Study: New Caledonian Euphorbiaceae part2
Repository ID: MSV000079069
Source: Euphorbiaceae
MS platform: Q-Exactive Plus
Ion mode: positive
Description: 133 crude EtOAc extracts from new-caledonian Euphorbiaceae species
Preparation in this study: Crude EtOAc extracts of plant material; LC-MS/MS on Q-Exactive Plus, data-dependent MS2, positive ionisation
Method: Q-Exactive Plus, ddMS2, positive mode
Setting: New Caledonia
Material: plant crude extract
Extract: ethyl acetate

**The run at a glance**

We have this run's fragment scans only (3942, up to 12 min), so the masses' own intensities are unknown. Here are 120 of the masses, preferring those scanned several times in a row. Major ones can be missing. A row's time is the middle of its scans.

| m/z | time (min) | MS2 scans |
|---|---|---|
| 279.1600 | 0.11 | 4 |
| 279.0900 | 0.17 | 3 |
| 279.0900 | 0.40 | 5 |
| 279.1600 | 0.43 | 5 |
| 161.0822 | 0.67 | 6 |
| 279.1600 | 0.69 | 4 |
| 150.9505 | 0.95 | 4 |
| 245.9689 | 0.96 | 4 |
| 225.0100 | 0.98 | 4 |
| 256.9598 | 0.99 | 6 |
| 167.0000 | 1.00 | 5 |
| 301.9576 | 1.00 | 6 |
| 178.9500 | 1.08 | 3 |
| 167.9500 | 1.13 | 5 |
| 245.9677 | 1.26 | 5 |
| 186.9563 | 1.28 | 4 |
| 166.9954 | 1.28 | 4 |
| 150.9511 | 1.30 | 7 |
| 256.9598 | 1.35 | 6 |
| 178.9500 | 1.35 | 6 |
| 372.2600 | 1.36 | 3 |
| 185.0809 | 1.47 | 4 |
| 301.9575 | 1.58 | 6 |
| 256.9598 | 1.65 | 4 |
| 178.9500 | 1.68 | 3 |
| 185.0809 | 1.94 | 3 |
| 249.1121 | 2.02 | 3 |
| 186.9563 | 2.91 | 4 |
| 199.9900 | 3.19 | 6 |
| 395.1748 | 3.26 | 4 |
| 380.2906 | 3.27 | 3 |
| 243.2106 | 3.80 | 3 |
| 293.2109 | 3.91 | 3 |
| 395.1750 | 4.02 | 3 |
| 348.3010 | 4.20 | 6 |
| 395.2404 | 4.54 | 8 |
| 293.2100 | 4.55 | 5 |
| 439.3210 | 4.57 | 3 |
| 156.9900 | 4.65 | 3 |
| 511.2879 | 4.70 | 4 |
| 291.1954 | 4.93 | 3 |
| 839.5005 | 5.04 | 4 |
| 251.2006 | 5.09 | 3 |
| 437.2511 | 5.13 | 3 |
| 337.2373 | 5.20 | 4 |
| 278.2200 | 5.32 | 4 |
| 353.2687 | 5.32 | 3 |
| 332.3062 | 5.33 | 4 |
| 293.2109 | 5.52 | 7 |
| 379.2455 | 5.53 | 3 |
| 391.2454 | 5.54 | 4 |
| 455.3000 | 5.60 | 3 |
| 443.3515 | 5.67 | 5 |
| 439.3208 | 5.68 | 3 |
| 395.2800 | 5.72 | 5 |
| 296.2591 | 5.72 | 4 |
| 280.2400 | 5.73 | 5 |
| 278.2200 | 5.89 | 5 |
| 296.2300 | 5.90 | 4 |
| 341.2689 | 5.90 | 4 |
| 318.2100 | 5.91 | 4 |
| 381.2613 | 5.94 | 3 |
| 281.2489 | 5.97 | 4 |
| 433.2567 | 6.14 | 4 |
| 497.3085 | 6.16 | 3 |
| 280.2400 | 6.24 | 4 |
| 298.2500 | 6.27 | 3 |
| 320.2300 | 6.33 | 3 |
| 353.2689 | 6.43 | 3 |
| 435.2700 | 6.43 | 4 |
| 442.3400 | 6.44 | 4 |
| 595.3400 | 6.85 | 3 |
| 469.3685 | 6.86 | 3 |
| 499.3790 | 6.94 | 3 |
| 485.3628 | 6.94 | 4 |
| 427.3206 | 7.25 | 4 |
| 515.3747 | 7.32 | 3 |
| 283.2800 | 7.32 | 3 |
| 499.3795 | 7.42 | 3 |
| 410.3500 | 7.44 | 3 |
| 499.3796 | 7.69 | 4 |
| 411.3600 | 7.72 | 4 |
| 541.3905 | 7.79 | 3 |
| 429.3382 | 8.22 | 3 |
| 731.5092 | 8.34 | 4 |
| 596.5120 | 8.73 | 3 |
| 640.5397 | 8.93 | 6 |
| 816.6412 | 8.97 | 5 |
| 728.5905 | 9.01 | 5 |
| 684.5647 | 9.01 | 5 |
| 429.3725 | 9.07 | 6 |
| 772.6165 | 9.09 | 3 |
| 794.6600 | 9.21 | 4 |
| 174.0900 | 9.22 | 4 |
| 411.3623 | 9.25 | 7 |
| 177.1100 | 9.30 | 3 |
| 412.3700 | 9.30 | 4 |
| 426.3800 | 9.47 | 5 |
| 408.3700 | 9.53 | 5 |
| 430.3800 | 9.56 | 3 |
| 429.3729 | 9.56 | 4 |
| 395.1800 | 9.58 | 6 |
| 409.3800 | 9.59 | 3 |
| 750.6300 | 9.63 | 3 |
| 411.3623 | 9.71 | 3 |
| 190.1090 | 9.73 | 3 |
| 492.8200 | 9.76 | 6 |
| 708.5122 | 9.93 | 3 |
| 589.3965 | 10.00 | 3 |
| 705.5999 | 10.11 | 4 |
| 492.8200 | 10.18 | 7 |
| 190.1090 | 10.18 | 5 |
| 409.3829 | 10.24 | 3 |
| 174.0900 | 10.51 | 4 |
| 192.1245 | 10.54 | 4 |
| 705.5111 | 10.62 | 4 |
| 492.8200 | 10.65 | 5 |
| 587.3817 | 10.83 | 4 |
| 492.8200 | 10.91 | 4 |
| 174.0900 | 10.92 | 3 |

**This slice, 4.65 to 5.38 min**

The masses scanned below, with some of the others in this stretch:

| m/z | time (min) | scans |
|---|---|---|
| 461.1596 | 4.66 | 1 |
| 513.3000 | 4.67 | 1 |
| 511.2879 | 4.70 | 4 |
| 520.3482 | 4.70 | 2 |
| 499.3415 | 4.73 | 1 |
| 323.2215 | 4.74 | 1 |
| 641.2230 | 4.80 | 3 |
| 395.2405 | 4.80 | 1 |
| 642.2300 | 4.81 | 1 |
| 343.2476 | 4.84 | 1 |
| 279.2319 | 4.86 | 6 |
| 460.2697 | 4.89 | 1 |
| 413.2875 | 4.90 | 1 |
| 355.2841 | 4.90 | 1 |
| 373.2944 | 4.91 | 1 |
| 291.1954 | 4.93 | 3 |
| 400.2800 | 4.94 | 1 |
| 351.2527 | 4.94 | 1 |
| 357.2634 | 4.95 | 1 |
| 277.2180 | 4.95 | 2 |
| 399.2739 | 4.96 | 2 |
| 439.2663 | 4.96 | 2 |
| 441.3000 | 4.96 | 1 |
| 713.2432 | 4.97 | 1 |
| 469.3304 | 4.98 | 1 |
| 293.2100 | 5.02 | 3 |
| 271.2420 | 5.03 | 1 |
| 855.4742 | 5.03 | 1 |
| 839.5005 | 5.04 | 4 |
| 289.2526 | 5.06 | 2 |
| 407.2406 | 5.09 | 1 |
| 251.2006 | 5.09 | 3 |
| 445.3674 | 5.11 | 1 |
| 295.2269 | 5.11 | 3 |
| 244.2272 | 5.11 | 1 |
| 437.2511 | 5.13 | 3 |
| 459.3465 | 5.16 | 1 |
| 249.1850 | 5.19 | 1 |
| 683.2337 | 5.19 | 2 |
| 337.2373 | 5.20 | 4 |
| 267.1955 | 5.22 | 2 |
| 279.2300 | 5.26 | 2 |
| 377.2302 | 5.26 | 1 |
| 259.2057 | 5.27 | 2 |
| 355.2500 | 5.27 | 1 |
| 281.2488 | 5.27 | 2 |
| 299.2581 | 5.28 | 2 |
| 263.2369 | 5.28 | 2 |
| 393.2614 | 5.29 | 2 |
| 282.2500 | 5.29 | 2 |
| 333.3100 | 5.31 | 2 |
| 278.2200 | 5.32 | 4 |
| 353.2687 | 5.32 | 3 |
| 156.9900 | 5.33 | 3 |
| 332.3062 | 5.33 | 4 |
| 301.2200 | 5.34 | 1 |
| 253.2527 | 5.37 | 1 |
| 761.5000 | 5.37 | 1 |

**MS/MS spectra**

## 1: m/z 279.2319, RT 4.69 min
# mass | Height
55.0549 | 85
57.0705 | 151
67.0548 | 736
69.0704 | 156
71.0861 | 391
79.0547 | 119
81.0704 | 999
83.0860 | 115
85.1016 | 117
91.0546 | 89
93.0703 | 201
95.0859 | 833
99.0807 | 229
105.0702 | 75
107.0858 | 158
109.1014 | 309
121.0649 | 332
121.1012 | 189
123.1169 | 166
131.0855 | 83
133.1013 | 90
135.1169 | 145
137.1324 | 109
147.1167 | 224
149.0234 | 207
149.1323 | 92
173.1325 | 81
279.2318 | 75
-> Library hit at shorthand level: FA 18:2;O | C18H32O3 | [M+H-H2O]+. The places of the oxygens and of any double bond are not determined. Belongs to fatty acid.
Assigned peaks:
- 55.0549 C4H7+
- 57.0705 C4H9+
- 67.0548 C5H7+
- 69.0704 C5H9+
- 71.0861 C5H11+
- 79.0547 C6H7+
- 81.0704 C6H9+
- 83.0860 C6H11+
- 85.1016 C6H13+
- 91.0546 C7H7+
- 93.0703 C7H9+
- 95.0859 C7H11+
- 99.0807 C6H11O+
- 105.0702 C8H9+
- 107.0858 C8H11+
- 109.1014 C8H13+
- 131.0855 C10H11+
- 137.1324 C10H17+
- 279.2318 C18H31O2+ (precursor)

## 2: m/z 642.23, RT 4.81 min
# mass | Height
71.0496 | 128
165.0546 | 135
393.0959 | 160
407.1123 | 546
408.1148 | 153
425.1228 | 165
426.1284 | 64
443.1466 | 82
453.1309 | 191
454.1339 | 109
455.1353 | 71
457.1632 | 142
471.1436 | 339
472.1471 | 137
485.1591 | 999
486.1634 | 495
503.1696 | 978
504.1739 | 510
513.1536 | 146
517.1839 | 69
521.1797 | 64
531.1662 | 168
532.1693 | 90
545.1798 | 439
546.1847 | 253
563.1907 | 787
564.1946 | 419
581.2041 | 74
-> Likely formula C33H36O13 ([M+H]+, ion C33H37O13+). What was isolated is the M+1 isotope of that ion.

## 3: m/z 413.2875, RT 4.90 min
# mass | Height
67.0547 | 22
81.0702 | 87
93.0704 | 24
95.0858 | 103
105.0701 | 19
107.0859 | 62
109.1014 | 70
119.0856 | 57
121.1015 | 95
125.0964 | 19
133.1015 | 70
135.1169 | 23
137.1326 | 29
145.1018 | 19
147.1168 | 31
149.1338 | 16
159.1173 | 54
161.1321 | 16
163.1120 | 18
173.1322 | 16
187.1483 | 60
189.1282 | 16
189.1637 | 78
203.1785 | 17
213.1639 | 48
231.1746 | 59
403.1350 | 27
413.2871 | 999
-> By mass alone: 173.1322 C13H17+, 161.1321 C12H17+, 159.1173 C12H15+, 145.1018 C11H13+, 137.1326 C10H17+, 119.0856 C9H11+, 109.1014 C8H13+, 107.0859 C8H11+, 105.0701 C8H9+, 95.0858 C7H11+, 93.0704 C7H9+, 81.0702 C6H9+, 67.0547 C5H7+. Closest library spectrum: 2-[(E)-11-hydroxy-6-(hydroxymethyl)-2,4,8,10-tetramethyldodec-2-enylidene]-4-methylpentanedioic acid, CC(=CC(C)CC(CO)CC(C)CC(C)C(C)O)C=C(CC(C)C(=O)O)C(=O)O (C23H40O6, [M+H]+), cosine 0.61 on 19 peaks; too weak to name it.

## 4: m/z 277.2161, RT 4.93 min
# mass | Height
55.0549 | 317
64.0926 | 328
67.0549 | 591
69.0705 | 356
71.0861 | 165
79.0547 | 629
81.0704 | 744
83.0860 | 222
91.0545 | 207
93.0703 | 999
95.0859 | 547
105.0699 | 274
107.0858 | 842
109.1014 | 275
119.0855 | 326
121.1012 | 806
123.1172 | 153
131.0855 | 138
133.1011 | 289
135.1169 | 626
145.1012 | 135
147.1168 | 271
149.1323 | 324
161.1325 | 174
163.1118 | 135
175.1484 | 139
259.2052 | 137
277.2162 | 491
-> Lipid FA 18:4 (C18H28O2, [M+H]+), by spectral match. (fatty acid).
Assigned peaks:
- 55.0549 C4H7+
- 67.0549 C5H7+
- 69.0705 C5H9+
- 71.0861 C5H11+
- 79.0547 C6H7+
- 81.0704 C6H9+
- 83.0860 C6H11+
- 91.0545 C7H7+
- 93.0703 C7H9+
- 95.0859 C7H11+
- 105.0699 C8H9+
- 107.0858 C8H11+
- 109.1014 C8H13+
- 119.0855 C9H11+
- 131.0855 C10H11+
- 145.1012 C11H13+
- 161.1325 C12H17+
- 175.1484 C13H19+
- 259.2052 C18H27O+ loss of H2O
- 277.2162 C18H29O2+ (precursor)

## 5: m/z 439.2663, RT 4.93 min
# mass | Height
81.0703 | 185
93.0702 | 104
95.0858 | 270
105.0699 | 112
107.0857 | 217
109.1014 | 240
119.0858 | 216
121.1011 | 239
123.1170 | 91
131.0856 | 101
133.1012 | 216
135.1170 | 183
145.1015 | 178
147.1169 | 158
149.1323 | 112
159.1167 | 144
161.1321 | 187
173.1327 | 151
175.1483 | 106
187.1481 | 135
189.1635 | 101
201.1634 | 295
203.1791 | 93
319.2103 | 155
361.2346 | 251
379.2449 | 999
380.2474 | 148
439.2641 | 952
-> By mass alone: 173.1327 C13H17+, 161.1321 C12H17+, 159.1167 C12H15+, 145.1015 C11H13+, 131.0856 C10H11+, 119.0858 C9H11+, 109.1014 C8H13+, 107.0857 C8H11+, 105.0699 C8H9+, 95.0858 C7H11+, 93.0702 C7H9+, 81.0703 C6H9+.

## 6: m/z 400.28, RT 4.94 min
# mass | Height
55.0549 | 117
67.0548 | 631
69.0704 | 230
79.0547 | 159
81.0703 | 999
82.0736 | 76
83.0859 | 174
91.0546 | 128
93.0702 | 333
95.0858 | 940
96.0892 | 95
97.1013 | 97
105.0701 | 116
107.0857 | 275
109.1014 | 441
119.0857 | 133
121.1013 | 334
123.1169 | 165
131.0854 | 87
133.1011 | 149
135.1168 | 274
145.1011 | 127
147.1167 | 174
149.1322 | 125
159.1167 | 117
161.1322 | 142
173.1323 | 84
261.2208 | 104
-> By mass alone: 173.1323 C13H17+, 161.1322 C12H17+, 159.1167 C12H15+, 145.1011 C11H13+, 131.0854 C10H11+, 119.0857 C9H11+, 109.1014 C8H13+, 107.0857 C8H11+, 105.0701 C8H9+, 97.1013 C7H13+, 95.0858 C7H11+, 93.0702 C7H9+, 91.0546 C7H7+, 83.0859 C6H11+, 81.0703 C6H9+, 79.0547 C6H7+, 69.0704 C5H9+, 67.0548 C5H7+, 55.0549 C4H7+.

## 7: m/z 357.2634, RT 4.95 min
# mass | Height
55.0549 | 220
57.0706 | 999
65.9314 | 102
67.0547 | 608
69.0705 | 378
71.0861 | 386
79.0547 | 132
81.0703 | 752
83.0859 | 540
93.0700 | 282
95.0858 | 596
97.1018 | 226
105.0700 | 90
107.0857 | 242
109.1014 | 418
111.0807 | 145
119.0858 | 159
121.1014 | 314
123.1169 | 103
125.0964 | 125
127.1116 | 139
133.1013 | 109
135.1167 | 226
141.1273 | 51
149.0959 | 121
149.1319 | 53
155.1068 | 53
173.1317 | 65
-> By mass alone: 119.0858 C9H11+, 109.1014 C8H13+, 107.0857 C8H11+, 105.0700 C8H9+, 97.1018 C7H13+, 95.0858 C7H11+, 93.0700 C7H9+, 83.0859 C6H11+, 81.0703 C6H9+, 79.0547 C6H7+, 71.0861 C5H11+, 69.0705 C5H9+, 67.0547 C5H7+, 57.0706 C4H9+, 55.0549 C4H7+.

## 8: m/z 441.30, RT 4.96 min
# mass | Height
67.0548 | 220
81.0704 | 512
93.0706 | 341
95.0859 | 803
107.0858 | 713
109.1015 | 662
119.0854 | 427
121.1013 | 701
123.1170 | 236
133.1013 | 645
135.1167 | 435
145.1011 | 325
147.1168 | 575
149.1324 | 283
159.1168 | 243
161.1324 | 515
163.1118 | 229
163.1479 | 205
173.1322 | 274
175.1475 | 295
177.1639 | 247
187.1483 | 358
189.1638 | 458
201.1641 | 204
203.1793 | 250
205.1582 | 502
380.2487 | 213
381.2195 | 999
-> By mass alone: 173.1322 C13H17+, 163.1479 C12H19+, 161.1324 C12H17+, 159.1168 C12H15+, 145.1011 C11H13+, 119.0854 C9H11+, 109.1015 C8H13+, 107.0858 C8H11+, 95.0859 C7H11+, 93.0706 C7H9+, 81.0704 C6H9+, 67.0548 C5H7+.

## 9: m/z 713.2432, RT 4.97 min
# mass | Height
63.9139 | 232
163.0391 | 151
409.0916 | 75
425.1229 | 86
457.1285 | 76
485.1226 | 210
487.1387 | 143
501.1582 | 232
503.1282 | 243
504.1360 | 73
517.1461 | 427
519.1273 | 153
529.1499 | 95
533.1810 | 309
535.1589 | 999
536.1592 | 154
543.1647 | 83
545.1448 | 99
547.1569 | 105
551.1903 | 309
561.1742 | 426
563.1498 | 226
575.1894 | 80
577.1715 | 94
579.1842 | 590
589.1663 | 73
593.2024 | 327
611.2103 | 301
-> Unassigned.

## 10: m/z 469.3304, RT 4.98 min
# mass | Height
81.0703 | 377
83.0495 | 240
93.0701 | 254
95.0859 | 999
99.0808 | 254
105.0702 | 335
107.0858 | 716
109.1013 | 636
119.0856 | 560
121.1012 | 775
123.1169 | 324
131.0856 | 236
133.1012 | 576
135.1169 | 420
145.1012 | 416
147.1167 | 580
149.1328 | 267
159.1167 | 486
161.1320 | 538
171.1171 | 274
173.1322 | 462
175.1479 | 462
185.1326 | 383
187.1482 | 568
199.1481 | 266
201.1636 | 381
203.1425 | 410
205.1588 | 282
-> [M+H]+ of C30H44O4; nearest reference C12C(=O)CC3=C4CC(C)(C(=O)O)CCC4(C)CCC3(C)C1(C)CCC1C(C)(C)C(=O)CCC12C, or a close isomer.
Assigned peaks:
- 81.0703 C6H9+
- 83.0495 C5H7O+
- 93.0701 C7H9+
- 95.0859 C7H11+
- 105.0702 C8H9+
- 107.0858 C8H11+
- 109.1013 C8H13+
- 119.0856 C9H11+
- 131.0856 C10H11+
- 145.1012 C11H13+
- 159.1167 C12H15+
- 161.1320 C12H17+
- 171.1171 C13H15+
- 173.1322 C13H17+
- 175.1479 C13H19+
- 187.1482 C14H19+
- 199.1481 C15H19+

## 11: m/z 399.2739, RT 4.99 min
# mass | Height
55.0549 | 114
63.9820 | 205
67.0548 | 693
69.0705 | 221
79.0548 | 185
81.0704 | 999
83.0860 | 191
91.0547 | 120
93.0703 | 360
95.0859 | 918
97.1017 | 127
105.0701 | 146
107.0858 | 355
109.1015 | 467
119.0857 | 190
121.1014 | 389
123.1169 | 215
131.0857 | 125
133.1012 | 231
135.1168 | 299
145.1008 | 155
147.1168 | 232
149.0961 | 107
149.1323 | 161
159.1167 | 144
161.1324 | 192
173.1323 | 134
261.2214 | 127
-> By mass alone: 173.1323 C13H17+, 161.1324 C12H17+, 159.1167 C12H15+, 145.1008 C11H13+, 131.0857 C10H11+, 119.0857 C9H11+, 109.1015 C8H13+, 107.0858 C8H11+, 105.0701 C8H9+, 97.1017 C7H13+, 95.0859 C7H11+, 93.0703 C7H9+, 91.0547 C7H7+, 83.0860 C6H11+, 81.0704 C6H9+, 79.0548 C6H7+, 69.0705 C5H9+, 67.0548 C5H7+, 55.0549 C4H7+.

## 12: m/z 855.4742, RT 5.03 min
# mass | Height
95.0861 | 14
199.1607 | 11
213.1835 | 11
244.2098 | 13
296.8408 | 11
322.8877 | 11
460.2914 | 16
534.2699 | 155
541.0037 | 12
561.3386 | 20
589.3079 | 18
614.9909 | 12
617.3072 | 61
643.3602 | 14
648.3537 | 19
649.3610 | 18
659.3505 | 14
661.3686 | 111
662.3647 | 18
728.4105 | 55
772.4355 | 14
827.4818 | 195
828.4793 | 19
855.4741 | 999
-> By mass alone: 95.0861 C7H11+.

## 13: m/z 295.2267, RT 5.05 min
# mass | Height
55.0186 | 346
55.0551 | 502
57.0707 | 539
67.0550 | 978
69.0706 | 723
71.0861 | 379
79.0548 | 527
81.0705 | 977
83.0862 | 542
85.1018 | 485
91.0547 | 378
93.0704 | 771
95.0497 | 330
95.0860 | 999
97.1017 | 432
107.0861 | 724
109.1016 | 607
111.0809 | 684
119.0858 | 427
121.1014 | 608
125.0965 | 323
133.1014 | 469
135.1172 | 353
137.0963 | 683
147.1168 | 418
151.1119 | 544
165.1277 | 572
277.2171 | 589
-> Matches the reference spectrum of FA 18:3;O: C18H30O3, ion [M+H]+. Belongs to fatty acid.
Assigned peaks:
- 55.0551 C4H7+
- 57.0707 C4H9+
- 67.0550 C5H7+
- 69.0706 C5H9+
- 71.0861 C5H11+
- 79.0548 C6H7+
- 81.0705 C6H9+
- 83.0862 C6H11+
- 85.1018 C6H13+
- 91.0547 C7H7+
- 93.0704 C7H9+
- 95.0497 C6H7O+
- 95.0860 C7H11+
- 97.1017 C7H13+
- 107.0861 C8H11+
- 109.1016 C8H13+
- 119.0858 C9H11+
- 125.0965 C8H13O+
- 137.0963 C9H13O+
- 151.1119 C10H15O+
- 165.1277 C11H17O+
- 277.2171 C18H29O2+ loss of H2O

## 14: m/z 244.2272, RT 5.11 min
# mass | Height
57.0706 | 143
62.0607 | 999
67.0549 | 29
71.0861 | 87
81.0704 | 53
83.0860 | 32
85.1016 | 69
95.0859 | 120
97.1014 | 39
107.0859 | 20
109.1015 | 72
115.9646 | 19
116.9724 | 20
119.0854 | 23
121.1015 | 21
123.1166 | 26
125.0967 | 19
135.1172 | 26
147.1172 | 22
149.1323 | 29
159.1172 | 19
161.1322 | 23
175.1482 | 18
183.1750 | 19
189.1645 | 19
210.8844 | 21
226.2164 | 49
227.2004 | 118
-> Neutral formula C14H29NO2 ([M+H]+); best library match N-lauroylethanolamine, SMILES CCCCCCCCCCCC(=O)NCCO. Chain isomers are possible. Compound class: Organic nitrogen compounds / Organonitrogen compounds.
Assigned peaks:
- 57.0706 C4H9+
- 62.0607 C2H8NO+
- 67.0549 C5H7+
- 71.0861 C5H11+
- 81.0704 C6H9+
- 83.0860 C6H11+
- 85.1016 C6H13+
- 95.0859 C7H11+
- 97.1014 C7H13+
- 109.1015 C8H13+
- 183.1750 C12H23O+ loss of C2H7NO
- 226.2164 C14H28NO+ loss of H2O
- 227.2004 C14H27O2+ loss of NH3

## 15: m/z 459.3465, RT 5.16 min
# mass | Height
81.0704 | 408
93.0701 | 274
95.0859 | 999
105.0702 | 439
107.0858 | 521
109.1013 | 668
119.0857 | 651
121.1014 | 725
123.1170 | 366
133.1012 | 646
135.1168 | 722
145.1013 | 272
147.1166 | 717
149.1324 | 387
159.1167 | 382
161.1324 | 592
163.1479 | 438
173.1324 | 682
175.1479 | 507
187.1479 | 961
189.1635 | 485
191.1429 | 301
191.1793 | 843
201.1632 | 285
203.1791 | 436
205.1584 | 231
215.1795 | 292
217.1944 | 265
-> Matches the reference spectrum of Platanic acid. Formula C29H46O4, ion [M+H]+, structure OC(=O)C12CCC(C(C)=O)C1C1CCC3C4(C)CCC(O)C(C)(C)C4CCC3(C)C1(C)CC2. (Steroids and steroid derivatives).
Assigned peaks:
- 81.0704 C6H9+
- 93.0701 C7H9+
- 95.0859 C7H11+
- 105.0702 C8H9+
- 107.0858 C8H11+
- 109.1013 C8H13+
- 119.0857 C9H11+
- 145.1013 C11H13+
- 159.1167 C12H15+
- 161.1324 C12H17+
- 163.1479 C12H19+
- 173.1324 C13H17+
- 175.1479 C13H19+
- 187.1479 C14H19+
- 189.1635 C14H21+
- 191.1429 C13H19O+
- 191.1793 C14H23+
- 201.1632 C15H21+
- 203.1791 C15H23+
- 205.1584 C14H21O+
- 215.1795 C16H23+
- 217.1944 C16H25+

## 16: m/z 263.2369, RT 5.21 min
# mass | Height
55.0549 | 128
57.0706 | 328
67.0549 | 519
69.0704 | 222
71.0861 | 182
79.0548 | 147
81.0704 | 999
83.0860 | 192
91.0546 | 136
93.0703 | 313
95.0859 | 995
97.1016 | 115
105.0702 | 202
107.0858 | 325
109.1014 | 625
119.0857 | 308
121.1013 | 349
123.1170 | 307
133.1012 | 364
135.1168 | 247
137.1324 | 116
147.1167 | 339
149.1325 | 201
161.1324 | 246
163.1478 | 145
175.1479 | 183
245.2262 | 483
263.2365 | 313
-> 2,4,6-Tri-tert-butylphenol, C18H30O, [M+H]+, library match (level 2). SMILES CC(C)(C)c1cc(C(C)(C)C)c(O)c(C(C)(C)C)c1 Regioisomers cannot be ruled out by MS2. Compound class: Benzenoids > Benzene and substituted derivatives.
Assigned peaks:
- 55.0549 C4H7+
- 57.0706 C4H9+
- 67.0549 C5H7+
- 69.0704 C5H9+
- 79.0548 C6H7+
- 81.0704 C6H9+
- 83.0860 C6H11+
- 91.0546 C7H7+
- 93.0703 C7H9+
- 95.0859 C7H11+
- 105.0702 C8H9+
- 107.0858 C8H11+
- 109.1014 C8H13+
- 119.0857 C9H11+
- 161.1324 C12H17+
- 163.1478 C12H19+
- 175.1479 C13H19+ loss of C5H12O
- 245.2262 C18H29+ loss of H2O
- 263.2365 C18H31O+ (precursor)

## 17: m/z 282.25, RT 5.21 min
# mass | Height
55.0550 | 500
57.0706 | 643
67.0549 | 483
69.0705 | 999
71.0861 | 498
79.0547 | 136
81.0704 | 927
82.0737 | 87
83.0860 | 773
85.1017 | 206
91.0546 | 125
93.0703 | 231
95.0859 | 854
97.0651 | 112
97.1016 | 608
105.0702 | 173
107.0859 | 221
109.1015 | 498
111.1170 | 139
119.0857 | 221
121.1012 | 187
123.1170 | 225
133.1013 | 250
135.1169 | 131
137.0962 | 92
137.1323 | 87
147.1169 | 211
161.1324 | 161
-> By mass alone: 81.0704 C6H9+, 79.0547 C6H7+, 71.0861 C5H11+, 69.0705 C5H9+, 67.0549 C5H7+, 57.0706 C4H9+, 55.0550 C4H7+.

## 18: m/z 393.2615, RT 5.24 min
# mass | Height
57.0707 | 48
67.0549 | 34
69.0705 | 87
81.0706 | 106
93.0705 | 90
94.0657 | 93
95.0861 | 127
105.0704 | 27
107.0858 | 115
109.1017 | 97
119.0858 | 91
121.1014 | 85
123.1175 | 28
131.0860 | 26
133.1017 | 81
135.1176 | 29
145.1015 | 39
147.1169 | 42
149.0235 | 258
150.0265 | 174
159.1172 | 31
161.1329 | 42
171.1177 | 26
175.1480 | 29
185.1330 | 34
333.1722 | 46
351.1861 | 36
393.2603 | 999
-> By mass alone: 171.1177 C13H15+, 161.1329 C12H17+, 159.1172 C12H15+, 145.1015 C11H13+, 131.0860 C10H11+, 119.0858 C9H11+, 109.1017 C8H13+, 107.0858 C8H11+, 105.0704 C8H9+, 95.0861 C7H11+, 94.0657 C6H8N+, 93.0705 C7H9+, 81.0706 C6H9+, 69.0705 C5H9+, 67.0549 C5H7+, 57.0707 C4H9+.

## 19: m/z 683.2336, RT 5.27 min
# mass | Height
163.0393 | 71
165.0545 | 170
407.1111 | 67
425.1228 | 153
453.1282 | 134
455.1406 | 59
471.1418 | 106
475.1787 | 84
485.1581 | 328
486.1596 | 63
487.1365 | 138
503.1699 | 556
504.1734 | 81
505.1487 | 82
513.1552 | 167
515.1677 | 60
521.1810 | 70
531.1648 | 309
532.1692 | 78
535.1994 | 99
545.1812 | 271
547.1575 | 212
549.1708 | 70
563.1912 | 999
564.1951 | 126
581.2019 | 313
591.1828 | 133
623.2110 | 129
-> Not annotated.

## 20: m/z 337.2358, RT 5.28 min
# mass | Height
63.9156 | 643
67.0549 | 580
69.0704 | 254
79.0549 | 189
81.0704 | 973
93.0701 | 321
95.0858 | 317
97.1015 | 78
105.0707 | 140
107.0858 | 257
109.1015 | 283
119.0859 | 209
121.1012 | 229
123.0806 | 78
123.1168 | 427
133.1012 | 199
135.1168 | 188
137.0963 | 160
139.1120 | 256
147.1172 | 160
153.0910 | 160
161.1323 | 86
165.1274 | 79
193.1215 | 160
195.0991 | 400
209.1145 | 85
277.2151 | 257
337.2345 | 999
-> By mass alone: 161.1323 C12H17+, 119.0859 C9H11+, 109.1015 C8H13+, 107.0858 C8H11+, 105.0707 C8H9+, 97.1015 C7H13+, 95.0858 C7H11+, 93.0701 C7H9+, 81.0704 C6H9+, 79.0549 C6H7+, 69.0704 C5H9+, 67.0549 C5H7+.

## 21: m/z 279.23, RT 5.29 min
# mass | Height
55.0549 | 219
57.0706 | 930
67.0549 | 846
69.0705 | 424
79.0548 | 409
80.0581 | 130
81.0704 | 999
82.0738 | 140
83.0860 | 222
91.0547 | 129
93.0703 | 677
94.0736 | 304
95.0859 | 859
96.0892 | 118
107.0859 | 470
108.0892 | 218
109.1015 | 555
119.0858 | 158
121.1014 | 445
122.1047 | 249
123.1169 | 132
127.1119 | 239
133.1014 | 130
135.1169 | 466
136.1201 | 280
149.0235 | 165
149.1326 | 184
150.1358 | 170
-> C18H30O2, seen as [M+H]+: FA 18:3. Double-bond position and branching are not determined. Belongs to fatty acid.
Assigned peaks:
- 55.0549 C4H7+
- 57.0706 C4H9+
- 67.0549 C5H7+
- 69.0705 C5H9+
- 79.0548 C6H7+
- 81.0704 C6H9+
- 83.0860 C6H11+
- 91.0547 C7H7+
- 93.0703 C7H9+
- 95.0859 C7H11+
- 107.0859 C8H11+
- 109.1015 C8H13+
- 119.0858 C9H11+

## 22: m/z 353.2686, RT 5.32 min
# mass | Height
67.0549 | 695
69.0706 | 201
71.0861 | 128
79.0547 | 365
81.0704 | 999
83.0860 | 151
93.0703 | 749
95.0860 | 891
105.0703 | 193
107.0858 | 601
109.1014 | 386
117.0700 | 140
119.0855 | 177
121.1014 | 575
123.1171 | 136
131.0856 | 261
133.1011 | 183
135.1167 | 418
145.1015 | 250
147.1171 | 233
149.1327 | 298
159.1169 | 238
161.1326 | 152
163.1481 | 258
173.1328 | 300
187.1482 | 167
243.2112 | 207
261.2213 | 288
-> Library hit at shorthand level: MG 18:3 | C21H36O4 | [M+H]+. The chain is known only by its carbons and double bonds. Belongs to monoacylglycerol.
Assigned peaks:
- 67.0549 C5H7+
- 69.0706 C5H9+
- 79.0547 C6H7+
- 81.0704 C6H9+
- 83.0860 C6H11+
- 93.0703 C7H9+
- 95.0860 C7H11+
- 105.0703 C8H9+
- 107.0858 C8H11+
- 109.1014 C8H13+
- 117.0700 C9H9+
- 119.0855 C9H11+
- 131.0856 C10H11+
- 145.1015 C11H13+
- 159.1169 C12H15+
- 161.1326 C12H17+
- 163.1481 C12H19+
- 173.1328 C13H17+
- 187.1482 C14H19+
- 243.2112 C18H27+
- 261.2213 C18H29O+ loss of C3H8O3

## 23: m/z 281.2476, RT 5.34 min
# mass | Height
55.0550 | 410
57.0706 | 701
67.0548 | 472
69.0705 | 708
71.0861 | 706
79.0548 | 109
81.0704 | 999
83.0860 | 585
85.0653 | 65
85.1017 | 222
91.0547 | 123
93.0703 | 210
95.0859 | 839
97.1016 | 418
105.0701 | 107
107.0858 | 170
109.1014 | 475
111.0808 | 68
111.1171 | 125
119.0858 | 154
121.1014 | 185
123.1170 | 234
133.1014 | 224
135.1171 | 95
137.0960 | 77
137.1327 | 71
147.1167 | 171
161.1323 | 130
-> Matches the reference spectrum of FA 18:2: C18H32O2, ion [M+H]+. The chain is known only by its carbons and double bonds. Compound class: fatty acid.
Assigned peaks:
- 55.0550 C4H7+
- 57.0706 C4H9+
- 67.0548 C5H7+
- 69.0705 C5H9+
- 71.0861 C5H11+
- 79.0548 C6H7+
- 81.0704 C6H9+
- 83.0860 C6H11+
- 85.0653 C5H9O+
- 91.0547 C7H7+
- 93.0703 C7H9+
- 95.0859 C7H11+
- 97.1016 C7H13+
- 105.0701 C8H9+
- 107.0858 C8H11+
- 109.1014 C8H13+
- 111.0808 C7H11O+
- 111.1171 C8H15+
- 119.0858 C9H11+
- 137.0960 C9H13O+
- 137.1327 C10H17+

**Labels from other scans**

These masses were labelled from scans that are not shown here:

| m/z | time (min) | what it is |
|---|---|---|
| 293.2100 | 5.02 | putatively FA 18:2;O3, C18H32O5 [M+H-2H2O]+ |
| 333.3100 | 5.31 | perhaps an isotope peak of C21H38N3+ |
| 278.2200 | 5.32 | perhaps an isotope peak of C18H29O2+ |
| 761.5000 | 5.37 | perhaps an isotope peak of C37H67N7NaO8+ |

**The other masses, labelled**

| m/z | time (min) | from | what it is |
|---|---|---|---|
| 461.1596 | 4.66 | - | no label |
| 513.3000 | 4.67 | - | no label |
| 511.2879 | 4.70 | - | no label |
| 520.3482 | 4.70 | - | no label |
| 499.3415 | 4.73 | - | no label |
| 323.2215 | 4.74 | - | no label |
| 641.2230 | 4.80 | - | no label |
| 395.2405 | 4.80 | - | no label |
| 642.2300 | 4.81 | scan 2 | perhaps an isotope peak of C33H37O13+ |
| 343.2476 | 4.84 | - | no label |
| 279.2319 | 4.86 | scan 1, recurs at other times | putatively FA 18:2;O, C18H32O3 [M+H-H2O]+ (perhaps background, or a peak's tail) |
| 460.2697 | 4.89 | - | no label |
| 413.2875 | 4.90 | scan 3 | no label |
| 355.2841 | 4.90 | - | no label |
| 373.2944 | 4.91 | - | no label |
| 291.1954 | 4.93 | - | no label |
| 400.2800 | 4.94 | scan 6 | no label |
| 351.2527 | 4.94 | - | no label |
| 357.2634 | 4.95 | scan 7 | no label |
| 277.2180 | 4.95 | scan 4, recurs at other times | putatively FA 18:4, C18H28O2 [M+H]+ (perhaps background, or a peak's tail) |
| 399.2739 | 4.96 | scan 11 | no label |
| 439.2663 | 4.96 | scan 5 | no label |
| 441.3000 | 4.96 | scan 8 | no label |
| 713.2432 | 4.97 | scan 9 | no label |
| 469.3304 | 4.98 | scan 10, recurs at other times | tentatively CC1(C(=O)O)CCC2(C)CCC3(C)C(=C2C1)CC(=O)C1C2(C)CCC(=O)C(C)(C)C2CCC13C or an isomer, C30H44O4 [M+H]+ (perhaps background, or a peak's tail) |
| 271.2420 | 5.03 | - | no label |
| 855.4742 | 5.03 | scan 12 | no label |
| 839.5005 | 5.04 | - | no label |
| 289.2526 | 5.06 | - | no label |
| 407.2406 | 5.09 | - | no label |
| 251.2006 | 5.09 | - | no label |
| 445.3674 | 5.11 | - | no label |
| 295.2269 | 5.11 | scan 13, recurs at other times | putatively FA 18:3;O, C18H30O3 [M+H]+ (perhaps background, or a peak's tail) |
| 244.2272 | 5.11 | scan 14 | putatively N-lauroylethanolamine or an isomer, C14H29NO2 [M+H]+ |
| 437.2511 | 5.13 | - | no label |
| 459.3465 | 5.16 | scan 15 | putatively Platanic acid, C29H46O4 [M+H]+ |
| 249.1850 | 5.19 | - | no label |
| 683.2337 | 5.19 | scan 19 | no label |
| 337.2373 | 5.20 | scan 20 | no label |
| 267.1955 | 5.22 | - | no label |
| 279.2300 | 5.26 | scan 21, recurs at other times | putatively FA 18:3, C18H30O2 [M+H]+ (perhaps background, or a peak's tail) |
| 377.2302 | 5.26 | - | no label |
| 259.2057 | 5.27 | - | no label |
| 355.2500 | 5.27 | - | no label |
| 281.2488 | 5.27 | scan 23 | putatively FA 18:2, C18H32O2 [M+H]+ |
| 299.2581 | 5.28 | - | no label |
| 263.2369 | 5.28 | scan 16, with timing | putatively 2,4,6-Tri-tert-butylphenol, C18H30O [M+H]+, usually a lab contaminant, though it may just be [M+H-H2O]+ of the molecule that gives 281.2488 (putatively FA 18:2) |
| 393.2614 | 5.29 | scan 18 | no label |
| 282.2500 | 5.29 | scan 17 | no label |
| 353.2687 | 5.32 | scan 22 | putatively MG 18:3, C21H36O4 [M+H]+ |
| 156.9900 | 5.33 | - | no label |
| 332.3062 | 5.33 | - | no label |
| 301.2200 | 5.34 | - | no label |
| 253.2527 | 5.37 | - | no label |